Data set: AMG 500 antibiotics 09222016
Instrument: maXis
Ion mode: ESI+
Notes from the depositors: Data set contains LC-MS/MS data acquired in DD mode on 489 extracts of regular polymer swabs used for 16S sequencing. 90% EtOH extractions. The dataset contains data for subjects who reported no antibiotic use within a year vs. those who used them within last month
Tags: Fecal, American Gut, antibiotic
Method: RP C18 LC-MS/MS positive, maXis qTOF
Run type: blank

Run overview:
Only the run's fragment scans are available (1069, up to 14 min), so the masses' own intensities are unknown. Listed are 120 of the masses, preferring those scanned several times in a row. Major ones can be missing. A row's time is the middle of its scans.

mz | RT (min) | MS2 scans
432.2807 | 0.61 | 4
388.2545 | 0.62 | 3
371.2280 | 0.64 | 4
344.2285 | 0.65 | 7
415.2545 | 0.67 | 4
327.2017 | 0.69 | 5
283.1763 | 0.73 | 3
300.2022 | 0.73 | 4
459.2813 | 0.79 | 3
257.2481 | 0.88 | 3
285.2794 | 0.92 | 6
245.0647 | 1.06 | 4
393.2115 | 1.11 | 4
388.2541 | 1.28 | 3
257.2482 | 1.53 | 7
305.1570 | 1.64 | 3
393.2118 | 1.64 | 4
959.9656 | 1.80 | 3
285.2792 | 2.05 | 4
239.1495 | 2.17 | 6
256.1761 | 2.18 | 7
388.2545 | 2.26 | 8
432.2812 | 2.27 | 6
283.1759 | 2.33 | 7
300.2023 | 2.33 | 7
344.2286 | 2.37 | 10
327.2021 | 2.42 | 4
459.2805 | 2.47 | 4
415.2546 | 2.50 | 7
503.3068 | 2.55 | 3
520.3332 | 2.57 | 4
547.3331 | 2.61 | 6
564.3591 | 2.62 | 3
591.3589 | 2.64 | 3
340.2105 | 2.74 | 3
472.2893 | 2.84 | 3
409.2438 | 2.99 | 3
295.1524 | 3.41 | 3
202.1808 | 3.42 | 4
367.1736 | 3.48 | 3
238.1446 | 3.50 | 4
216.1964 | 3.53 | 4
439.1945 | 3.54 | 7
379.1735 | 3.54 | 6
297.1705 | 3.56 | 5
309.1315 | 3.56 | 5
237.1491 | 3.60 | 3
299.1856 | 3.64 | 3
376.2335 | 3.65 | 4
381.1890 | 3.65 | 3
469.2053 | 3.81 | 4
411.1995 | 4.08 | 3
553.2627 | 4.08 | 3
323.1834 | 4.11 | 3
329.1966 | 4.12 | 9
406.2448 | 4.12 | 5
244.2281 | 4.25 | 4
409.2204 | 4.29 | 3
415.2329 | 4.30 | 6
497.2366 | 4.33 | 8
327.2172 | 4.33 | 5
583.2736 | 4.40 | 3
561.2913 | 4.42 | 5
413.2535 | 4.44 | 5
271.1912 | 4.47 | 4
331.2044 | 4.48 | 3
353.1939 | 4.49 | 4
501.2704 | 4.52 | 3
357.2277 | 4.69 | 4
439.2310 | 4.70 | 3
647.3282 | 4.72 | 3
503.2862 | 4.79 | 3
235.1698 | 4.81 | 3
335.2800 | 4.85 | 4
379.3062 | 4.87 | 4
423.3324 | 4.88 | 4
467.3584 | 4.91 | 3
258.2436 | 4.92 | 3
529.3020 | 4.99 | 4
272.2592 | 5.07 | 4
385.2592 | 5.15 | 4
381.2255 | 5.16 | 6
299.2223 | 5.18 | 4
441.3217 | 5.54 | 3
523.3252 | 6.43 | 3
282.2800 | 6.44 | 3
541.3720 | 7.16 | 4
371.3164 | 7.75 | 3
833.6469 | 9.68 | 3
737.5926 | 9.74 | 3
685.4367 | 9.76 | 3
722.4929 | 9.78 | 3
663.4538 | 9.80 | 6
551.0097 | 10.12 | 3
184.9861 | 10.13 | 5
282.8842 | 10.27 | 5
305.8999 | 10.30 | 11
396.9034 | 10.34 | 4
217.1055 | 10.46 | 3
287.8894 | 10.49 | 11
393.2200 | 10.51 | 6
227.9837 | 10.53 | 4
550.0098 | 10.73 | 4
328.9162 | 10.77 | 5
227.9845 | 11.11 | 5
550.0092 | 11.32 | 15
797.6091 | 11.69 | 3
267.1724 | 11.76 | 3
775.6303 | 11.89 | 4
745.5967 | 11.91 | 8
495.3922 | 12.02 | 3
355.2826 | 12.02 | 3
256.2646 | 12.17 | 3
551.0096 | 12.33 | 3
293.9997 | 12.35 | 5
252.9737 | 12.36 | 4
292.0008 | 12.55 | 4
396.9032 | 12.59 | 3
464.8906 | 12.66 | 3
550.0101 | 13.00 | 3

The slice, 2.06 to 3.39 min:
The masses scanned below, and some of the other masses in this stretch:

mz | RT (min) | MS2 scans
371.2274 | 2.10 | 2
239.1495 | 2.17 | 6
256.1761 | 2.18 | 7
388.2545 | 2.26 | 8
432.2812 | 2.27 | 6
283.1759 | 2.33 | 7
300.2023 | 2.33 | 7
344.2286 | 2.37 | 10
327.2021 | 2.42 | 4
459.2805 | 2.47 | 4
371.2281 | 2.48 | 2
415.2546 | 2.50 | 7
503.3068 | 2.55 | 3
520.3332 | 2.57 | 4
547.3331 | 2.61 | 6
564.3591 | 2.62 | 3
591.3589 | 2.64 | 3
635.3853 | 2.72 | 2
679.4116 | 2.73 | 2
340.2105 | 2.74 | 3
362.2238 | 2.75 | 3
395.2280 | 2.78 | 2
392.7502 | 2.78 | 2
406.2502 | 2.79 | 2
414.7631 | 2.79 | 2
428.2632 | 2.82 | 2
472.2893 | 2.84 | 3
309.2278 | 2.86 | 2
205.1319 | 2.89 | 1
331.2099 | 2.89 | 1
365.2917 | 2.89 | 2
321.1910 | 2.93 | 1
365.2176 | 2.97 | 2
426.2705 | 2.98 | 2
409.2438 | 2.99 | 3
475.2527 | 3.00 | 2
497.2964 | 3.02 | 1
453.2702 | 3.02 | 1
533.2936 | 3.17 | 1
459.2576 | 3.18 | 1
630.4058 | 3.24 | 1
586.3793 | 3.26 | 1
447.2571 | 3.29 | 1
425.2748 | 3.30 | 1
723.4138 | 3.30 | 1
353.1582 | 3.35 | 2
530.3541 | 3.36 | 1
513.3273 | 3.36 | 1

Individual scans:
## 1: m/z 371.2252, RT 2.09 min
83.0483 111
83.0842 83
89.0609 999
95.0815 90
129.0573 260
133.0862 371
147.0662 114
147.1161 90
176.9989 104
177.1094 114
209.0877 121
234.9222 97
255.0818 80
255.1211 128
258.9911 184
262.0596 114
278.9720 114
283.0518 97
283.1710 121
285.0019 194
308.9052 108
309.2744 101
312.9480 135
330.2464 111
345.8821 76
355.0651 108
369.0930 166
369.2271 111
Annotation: Ion formula C16H35O9+; adduct and structure open. A better scan would help confirm this. Much of the strong signal is not assigned to this ion.

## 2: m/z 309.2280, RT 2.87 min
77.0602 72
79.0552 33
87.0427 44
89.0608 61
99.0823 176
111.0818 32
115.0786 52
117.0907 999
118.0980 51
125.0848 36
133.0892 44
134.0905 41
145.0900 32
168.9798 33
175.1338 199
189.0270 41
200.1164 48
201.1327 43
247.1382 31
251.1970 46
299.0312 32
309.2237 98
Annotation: [M+H]+ of C15H32O6; a weak lead is PPG (5), CC(O)COC(C)COC(C)COC(C)COC(C)CO or something close to it.
Possible structures for C15H32O6 [M+H]+ (probability): 0.43 PPG (5), CC(O)COC(C)COC(C)COC(C)COC(C)CO | 0.57 none of these
Peak assignments: 77.0602 C3H9O2+ | 89.0608 C4H9O2+ | 117.0907 C6H13O2+ | 175.1338 C9H19O3+ | 309.2237 precursor

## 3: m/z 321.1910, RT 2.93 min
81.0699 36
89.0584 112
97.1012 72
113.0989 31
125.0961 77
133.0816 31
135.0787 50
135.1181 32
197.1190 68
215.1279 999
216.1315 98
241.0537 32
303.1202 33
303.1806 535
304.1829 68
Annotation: Losses from the precursor: H2O to 303.1806. Tentative formulas, best first: C15H29O7+, score 0.81; C16H25N4O3+, score 0.11. The first would be C15H28O7 as [M+H]+. If C15H29O7+: assigned ions: 303.1806 C15H27O6+, 215.1279 C11H19O4+, 125.0961 C8H13O+, 97.1012 C7H13+. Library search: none.

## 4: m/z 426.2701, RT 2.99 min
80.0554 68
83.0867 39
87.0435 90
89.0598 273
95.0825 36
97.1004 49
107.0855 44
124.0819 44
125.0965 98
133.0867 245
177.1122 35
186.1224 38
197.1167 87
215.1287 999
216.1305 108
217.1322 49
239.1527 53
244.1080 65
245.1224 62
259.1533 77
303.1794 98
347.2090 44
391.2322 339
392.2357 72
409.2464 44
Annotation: Ion C19H40NO9+, likely [M+NH4]+ of C19H36O9; structure open.
Possible structures for C19H36O9 [M+NH4]+ (probability): 0.16 O=C(O)CCCCCCCC(=O)OCCOCCOCCOCCOCCO (in silico) | 0.84 none of these
Peak assignments: 87.0435 C4H7O2+ | 89.0598 C4H9O2+ | 97.1004 C7H13+ | 107.0855 C8H11+ | 125.0965 C8H13O+ | 133.0867 C6H13O3+ | 197.1167 C11H17O3+ | 215.1287 C11H19O4+ | 391.2322 C19H35O8+

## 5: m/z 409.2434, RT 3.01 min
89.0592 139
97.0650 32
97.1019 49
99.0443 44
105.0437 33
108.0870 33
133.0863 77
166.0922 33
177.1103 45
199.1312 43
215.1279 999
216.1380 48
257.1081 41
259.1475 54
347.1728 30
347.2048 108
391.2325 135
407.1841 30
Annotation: Comes out with scan 4, and the two masses fit one molecule, C19H36O9, as [M+NH4]+ there and [M+H]+ here. The ion is then C19H37O9+.
Possible structures for C19H36O9 [M+H]+ (probability): 0.16 O=C(O)CCCCCCCC(=O)OCCOCCOCCOCCOCCO (in silico) | 0.84 none of these
Peak assignments: 89.0592 C4H9O2+ | 97.1019 C7H13+ | 99.0443 C5H7O2+ | 133.0863 C6H13O3+ | 215.1279 C11H19O4+ | 347.2048 C17H31O7+ | 391.2325 C19H35O8+

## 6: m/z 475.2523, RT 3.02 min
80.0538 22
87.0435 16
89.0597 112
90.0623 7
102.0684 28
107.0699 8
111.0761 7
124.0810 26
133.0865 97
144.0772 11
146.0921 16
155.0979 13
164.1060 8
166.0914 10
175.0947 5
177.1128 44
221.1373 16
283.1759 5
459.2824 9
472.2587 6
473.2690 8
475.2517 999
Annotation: Ion C21H40NaO10+, likely [M+Na]+ of C21H40O10; structure open. Another ion of the same compound would help confirm this.
Peak assignments: 87.0435 C4H7O2+ | 89.0597 C4H9O2+ | 107.0699 C4H11O3+ | 133.0865 C6H13O3+ | 177.1128 C8H17O4+ | 221.1373 C10H21O5+ | 283.1759 C12H27O7+ | 475.2517 precursor

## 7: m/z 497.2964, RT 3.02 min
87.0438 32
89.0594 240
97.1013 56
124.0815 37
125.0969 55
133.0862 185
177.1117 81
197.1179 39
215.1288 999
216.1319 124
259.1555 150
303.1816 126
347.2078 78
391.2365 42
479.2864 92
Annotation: Ion C23H45O11+, likely [M+H]+ of C23H44O11; structure open.
Possible structures for C23H44O11 [M+H]+ (probability): 0.08 O=C(CCCCCCCC(=O)OCCOCCOCCOCCO)OCCOCCOCCO (in silico) | 0.05 O=C(O)CCCCCCCC(=O)OCCOCCOCCOCCOCCOCCOCCO (in silico) | 0.87 none of these
Peak assignments: 89.0594 C4H9O2+ | 97.1013 C7H13+ | 125.0969 C8H13O+ | 133.0862 C6H13O3+ | 177.1117 C8H17O4+ | 215.1288 C11H19O4+ | 259.1555 C13H23O5+ | 303.1816 C15H27O6+ | 347.2078 C17H31O7+ | 479.2864 C23H43O10+

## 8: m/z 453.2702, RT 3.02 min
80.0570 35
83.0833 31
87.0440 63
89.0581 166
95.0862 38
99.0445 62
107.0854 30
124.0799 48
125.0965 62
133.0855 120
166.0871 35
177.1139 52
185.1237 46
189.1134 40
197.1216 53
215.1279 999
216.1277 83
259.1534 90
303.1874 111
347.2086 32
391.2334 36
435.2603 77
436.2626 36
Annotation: Appears at about the same time as scan 6, and the two masses fit one molecule, C21H40O10, as [M+Na]+ there and [M+H]+ here. So this ion is probably C21H41O10+.
Possible structures for C21H40O10 [M+H]+ (probability): 0.09 O=C(CCCCCCCC(=O)OCCOCCOCCO)OCCOCCOCCO (in silico) | 0.07 O=C(CCCCCCCC(=O)OCCOCCOCCOCCO)OCCOCCO (in silico) | 0.84 none of these
Peak assignments: 87.0440 C4H7O2+ | 99.0445 C5H7O2+ | 125.0965 C8H13O+ | 133.0855 C6H13O3+ | 215.1279 C11H19O4+ | 259.1534 C13H23O5+ | 435.2603 C21H39O9+

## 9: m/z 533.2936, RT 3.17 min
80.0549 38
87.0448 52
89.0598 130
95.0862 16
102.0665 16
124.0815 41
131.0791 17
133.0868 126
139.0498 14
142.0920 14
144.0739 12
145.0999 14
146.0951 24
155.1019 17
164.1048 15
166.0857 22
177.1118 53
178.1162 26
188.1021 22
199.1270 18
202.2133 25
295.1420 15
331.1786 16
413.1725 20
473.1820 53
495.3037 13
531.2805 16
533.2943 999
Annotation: Fragments with one fitting formula: 139.0498 C6H7N2O2+, 133.0868 C6H13O3+, 95.0862 C7H11+, 89.0598 C4H9O2+, 87.0448 C4H7O2+. Often a marker: 133.0868 (polyethylene glycol unit), 89.0598 (polyethylene glycol unit); isomers are possible. No formula scored well. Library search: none.

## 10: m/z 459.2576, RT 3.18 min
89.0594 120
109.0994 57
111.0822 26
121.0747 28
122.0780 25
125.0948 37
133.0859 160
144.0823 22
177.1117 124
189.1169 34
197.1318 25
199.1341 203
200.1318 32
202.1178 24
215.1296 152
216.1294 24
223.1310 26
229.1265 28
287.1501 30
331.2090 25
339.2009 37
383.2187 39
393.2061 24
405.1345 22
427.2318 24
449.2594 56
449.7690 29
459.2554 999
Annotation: Losses from the precursor: CH4O to 427.2318. Fragments with one fitting formula: 89.0594 C4H9O2+. Often a marker: 89.0594 (polyethylene glycol unit); isomers are possible. No formula scored well. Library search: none.

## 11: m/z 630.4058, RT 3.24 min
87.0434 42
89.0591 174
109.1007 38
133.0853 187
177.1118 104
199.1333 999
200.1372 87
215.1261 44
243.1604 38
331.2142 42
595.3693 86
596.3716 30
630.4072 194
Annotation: Ion formula probably C29H60NO13+.
Peak assignments: 87.0434 C4H7O2+ | 89.0591 C4H9O2+ | 133.0853 C6H13O3+ | 177.1118 C8H17O4+ | 199.1333 C11H19O3+ | 595.3693 C29H55O12+ | 630.4072 precursor

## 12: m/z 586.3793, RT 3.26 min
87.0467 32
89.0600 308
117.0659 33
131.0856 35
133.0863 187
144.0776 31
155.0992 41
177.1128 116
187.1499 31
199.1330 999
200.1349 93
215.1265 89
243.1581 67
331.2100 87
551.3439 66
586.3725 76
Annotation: Ion formula probably C27H56NO12+. The call may need more than this one scan.
Peak assignments: 89.0600 C4H9O2+ | 133.0863 C6H13O3+ | 177.1128 C8H17O4+ | 199.1330 C11H19O3+ | 215.1265 C11H19O4+ | 243.1581 C13H23O4+ | 551.3439 C27H51O11+

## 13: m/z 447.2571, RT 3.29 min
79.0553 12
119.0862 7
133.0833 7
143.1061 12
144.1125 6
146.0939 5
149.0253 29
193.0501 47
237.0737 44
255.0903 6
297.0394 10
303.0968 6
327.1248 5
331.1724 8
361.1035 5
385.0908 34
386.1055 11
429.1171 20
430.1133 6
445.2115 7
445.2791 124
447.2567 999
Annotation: Ion formula C20H40NaO9+; adduct and structure open. Another ion of the same compound would help confirm this.

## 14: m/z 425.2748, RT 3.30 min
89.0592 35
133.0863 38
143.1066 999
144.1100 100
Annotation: Tentatively CCCCCC(=O)OCCOCCOCCOCCOCCOCCOCCO (C20H40O9, [M+H]+).
Possible structures for C20H40O9 [M+H]+ (probability): 0.64 CCCCCC(=O)OCCOCCOCCOCCOCCOCCOCCO | 0.36 none of these
Peak assignments: 143.1066 C8H15O2+

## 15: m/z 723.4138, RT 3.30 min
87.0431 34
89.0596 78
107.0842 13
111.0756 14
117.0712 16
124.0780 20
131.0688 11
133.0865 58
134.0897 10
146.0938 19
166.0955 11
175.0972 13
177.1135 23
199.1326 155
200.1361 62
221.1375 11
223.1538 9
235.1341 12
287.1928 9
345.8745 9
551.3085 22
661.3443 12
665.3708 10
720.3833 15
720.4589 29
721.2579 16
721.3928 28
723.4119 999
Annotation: Ion formula probably C35H63O15+.
Peak assignments: 87.0431 C4H7O2+ | 89.0596 C4H9O2+ | 133.0865 C6H13O3+ | 175.0972 C8H15O4+ | 199.1326 C11H19O3+ | 221.1375 C10H21O5+ | 223.1538 C10H23O5+ | 235.1341 C14H19O3+ | 551.3085 C26H47O12+ | 661.3443 C32H53O14+ | 665.3708 C32H57O14+ | 723.4119 precursor

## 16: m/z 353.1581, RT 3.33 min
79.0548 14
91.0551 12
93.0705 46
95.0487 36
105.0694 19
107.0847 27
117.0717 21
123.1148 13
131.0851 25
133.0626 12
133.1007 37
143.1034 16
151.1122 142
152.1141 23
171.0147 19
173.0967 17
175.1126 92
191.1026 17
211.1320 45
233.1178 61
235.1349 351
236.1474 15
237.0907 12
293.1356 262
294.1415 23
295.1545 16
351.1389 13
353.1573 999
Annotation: Ion C16H26NaO7+, likely [M+Na]+ of C16H26O7; structure open.
Peak assignments: 93.0705 C7H9+ | 95.0487 C6H7O+ | 105.0694 C8H9+ | 107.0847 C8H11+ | 131.0851 C10H11+ | 133.1007 C10H13+ | 151.1122 C10H15O+ | 173.0967 C12H13O+ | 175.1126 C12H15O+ | 211.1320 C12H19O3+ | 233.1178 C14H17O3+ | 293.1356 C14H22NaO5+ | 295.1545 C16H23O5+ | 353.1573 precursor

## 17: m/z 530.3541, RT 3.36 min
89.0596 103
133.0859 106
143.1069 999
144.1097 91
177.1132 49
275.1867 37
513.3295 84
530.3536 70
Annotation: [M+NH4]+ of C24H48O11, probably CCCCCC(=O)OCCOCCOCCOCCOCCOCCOCCOCCOCCO. Likely class: Fatty Acyls.
Possible structures for C24H48O11 [M+NH4]+ (probability): 0.72 CCCCCC(=O)OCCOCCOCCOCCOCCOCCOCCOCCOCCO | 0.28 none of these
Peak assignments: 89.0596 C4H9O2+ (*CCOCCO) | 133.0859 C6H13O3+ (*CCOCCOCCO) | 143.1069 C8H15O2+ (*CCOC(=O)CCCCC) | 177.1132 C8H17O4+ (*CCOCCOCCOCCO) | 513.3295 C24H49O11+ | 530.3536 precursor

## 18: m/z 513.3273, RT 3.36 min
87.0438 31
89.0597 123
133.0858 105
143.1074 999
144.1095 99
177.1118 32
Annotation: Appears at about the same time as scan 17, and the two masses fit one molecule, C24H48O11, as [M+NH4]+ there and [M+H]+ here. Tentatively CCCCCC(=O)OCCOCCOCCOCCOCCOCCOCCOCCOCCO (C24H48O11, [M+H]+).
Possible structures for C24H48O11 [M+H]+ (probability): 0.58 CCCCCC(=O)OCCOCCOCCOCCOCCOCCOCCOCCOCCO | 0.42 none of these
Peak assignments: 89.0597 C4H9O2+ | 133.0858 C6H13O3+ | 143.1074 C8H15O2+

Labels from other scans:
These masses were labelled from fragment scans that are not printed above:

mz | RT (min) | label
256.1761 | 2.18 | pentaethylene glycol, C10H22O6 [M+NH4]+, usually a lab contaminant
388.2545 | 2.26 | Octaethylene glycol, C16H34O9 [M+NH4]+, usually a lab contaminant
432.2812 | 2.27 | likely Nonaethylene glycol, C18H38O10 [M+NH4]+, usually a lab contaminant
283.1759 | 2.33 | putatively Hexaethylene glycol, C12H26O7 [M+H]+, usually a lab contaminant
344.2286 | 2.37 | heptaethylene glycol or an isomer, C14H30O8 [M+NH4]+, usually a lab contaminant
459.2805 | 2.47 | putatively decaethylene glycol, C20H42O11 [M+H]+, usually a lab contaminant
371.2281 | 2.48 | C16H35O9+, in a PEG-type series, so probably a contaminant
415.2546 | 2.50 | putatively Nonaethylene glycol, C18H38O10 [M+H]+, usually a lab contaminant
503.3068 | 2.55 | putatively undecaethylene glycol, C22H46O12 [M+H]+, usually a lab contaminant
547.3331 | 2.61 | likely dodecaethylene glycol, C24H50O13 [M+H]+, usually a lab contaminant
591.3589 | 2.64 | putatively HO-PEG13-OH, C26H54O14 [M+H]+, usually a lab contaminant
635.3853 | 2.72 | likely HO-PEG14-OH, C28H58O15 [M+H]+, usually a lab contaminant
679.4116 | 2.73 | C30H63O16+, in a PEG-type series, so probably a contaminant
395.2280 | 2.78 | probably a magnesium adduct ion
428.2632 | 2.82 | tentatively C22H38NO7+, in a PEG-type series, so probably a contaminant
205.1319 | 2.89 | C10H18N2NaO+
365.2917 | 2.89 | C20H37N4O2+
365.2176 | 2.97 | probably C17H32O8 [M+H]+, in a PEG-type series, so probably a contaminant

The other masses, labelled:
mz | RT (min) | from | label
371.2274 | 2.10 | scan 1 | probably C16H35O9+ (the spectrum may be mixed), in a PEG-type series, so probably a contaminant
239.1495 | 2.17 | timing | probably [M+H]+ of the molecule that gives 256.1761 (pentaethylene glycol), usually a lab contaminant
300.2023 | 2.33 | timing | probably [M+NH4]+ of the molecule that gives 283.1759 (putatively Hexaethylene glycol), usually a lab contaminant
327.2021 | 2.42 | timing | probably [M+H]+ of the molecule that gives 344.2286 (heptaethylene glycol or an isomer), usually a lab contaminant
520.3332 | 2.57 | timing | probably [M+NH4]+ of the molecule that gives 503.3068 (putatively undecaethylene glycol), usually a lab contaminant
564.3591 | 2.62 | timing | probably [M+NH4]+ of the molecule that gives 547.3331 (likely dodecaethylene glycol), usually a lab contaminant
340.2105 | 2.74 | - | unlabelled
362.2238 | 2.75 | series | likely a PEG-type polymer or detergent, in a series 44.026 Da apart in neutral mass
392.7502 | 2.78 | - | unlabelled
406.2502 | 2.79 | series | likely a PEG-type polymer or detergent, in a series 44.026 Da apart in neutral mass
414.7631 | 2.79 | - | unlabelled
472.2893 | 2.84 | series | likely a PEG-type polymer or detergent, in a series 44.026 Da apart in neutral mass
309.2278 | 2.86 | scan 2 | tentatively PPG (5) or an isomer, C15H32O6 [M+H]+, usually a lab contaminant
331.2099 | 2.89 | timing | probably [M+Na]+ of the molecule that gives 309.2278 (tentatively PPG (5) or an isomer), usually a lab contaminant
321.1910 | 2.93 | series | likely a PEG-type polymer or detergent, in a series 44.026 Da apart in neutral mass
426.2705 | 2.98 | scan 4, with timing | probably [M+NH4]+ of the molecule that gives 409.2438 (C19H36O9), in a PEG-type series, so probably a contaminant
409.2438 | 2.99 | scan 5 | probably C19H36O9 [M+H]+, in a PEG-type series, so probably a contaminant
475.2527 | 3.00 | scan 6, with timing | probably [M+Na]+ of the molecule that gives 453.2702 (C21H40O10), in a PEG-type series, so probably a contaminant
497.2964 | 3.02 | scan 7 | probably C23H44O11 [M+H]+, in a PEG-type series, so probably a contaminant
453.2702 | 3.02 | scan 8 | probably C21H40O10 [M+H]+, in a PEG-type series, so probably a contaminant
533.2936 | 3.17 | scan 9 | unlabelled
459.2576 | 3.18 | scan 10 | unlabelled
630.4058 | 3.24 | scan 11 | tentatively C29H60NO13+
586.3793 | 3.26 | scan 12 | tentatively C27H56NO12+
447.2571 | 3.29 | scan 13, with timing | probably [M+Na]+ of the molecule that gives 425.2748 (tentatively CCCCCC(=O)OCCOCCOCCOCCOCCOCCOCCO), usually a lab contaminant
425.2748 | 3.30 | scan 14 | tentatively CCCCCC(=O)OCCOCCOCCOCCOCCOCCOCCO, C20H40O9 [M+H]+, usually a lab contaminant
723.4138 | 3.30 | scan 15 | tentatively C35H63O15+
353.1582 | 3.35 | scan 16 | probably C16H26O7 [M+Na]+
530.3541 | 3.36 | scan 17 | likely CCCCCC(=O)OCCOCCOCCOCCOCCOCCOCCOCCOCCO, C24H48O11 [M+NH4]+, usually a lab contaminant
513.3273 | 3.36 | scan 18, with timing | probably [M+H]+ of the molecule that gives 530.3541 (likely CCCCCC(=O)OCCOCCOCCOCCOCCOCCOCCOCCOCCO), usually a lab contaminant

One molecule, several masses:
- At 2.18 min, 2 masses probably come from one molecule, pentaethylene glycol (C10H22O6), usually a lab contaminant: 256.1761 [M+NH4]+ and 239.1495 [M+H]+.
- At 2.33 min, 2 masses probably come from one molecule, putatively Hexaethylene glycol (C12H26O7), usually a lab contaminant: 283.1759 [M+H]+ and 300.2023 [M+NH4]+.
- At 2.37 min, 2 masses probably come from one molecule, heptaethylene glycol or an isomer (C14H30O8), usually a lab contaminant: 344.2286 [M+NH4]+ and 327.2021 [M+H]+.
- At 2.55 min, 2 masses probably come from one molecule, putatively undecaethylene glycol (C22H46O12), usually a lab contaminant: 503.3068 [M+H]+ and 520.3332 [M+NH4]+.
- At 2.61 min, 2 masses probably come from one molecule, likely dodecaethylene glycol (C24H50O13), usually a lab contaminant: 547.3331 [M+H]+ and 564.3591 [M+NH4]+.
- At 2.86 min, 2 masses probably come from one molecule, tentatively PPG (5) or an isomer (C15H32O6), usually a lab contaminant: 309.2278 [M+H]+ and 331.2099 [M+Na]+.
- At 2.99 min, 2 masses probably come from one molecule, C19H36O9, in a PEG-type series, so probably a contaminant: 409.2438 [M+H]+ and 426.2705 [M+NH4]+.
- At 3.02 min, 2 masses probably come from one molecule, C21H40O10, in a PEG-type series, so probably a contaminant: 453.2702 [M+H]+ and 475.2527 [M+Na]+.
- At 3.30 min, 2 masses probably come from one molecule, tentatively CCCCCC(=O)OCCOCCOCCOCCOCCOCCOCCO (C20H40O9), usually a lab contaminant: 425.2748 [M+H]+ and 447.2571 [M+Na]+.
- At 3.36 min, 2 masses probably come from one molecule, likely CCCCCC(=O)OCCOCCOCCOCCOCCOCCOCCOCCOCCO (C24H48O11), usually a lab contaminant: 530.3541 [M+NH4]+ and 513.3273 [M+H]+.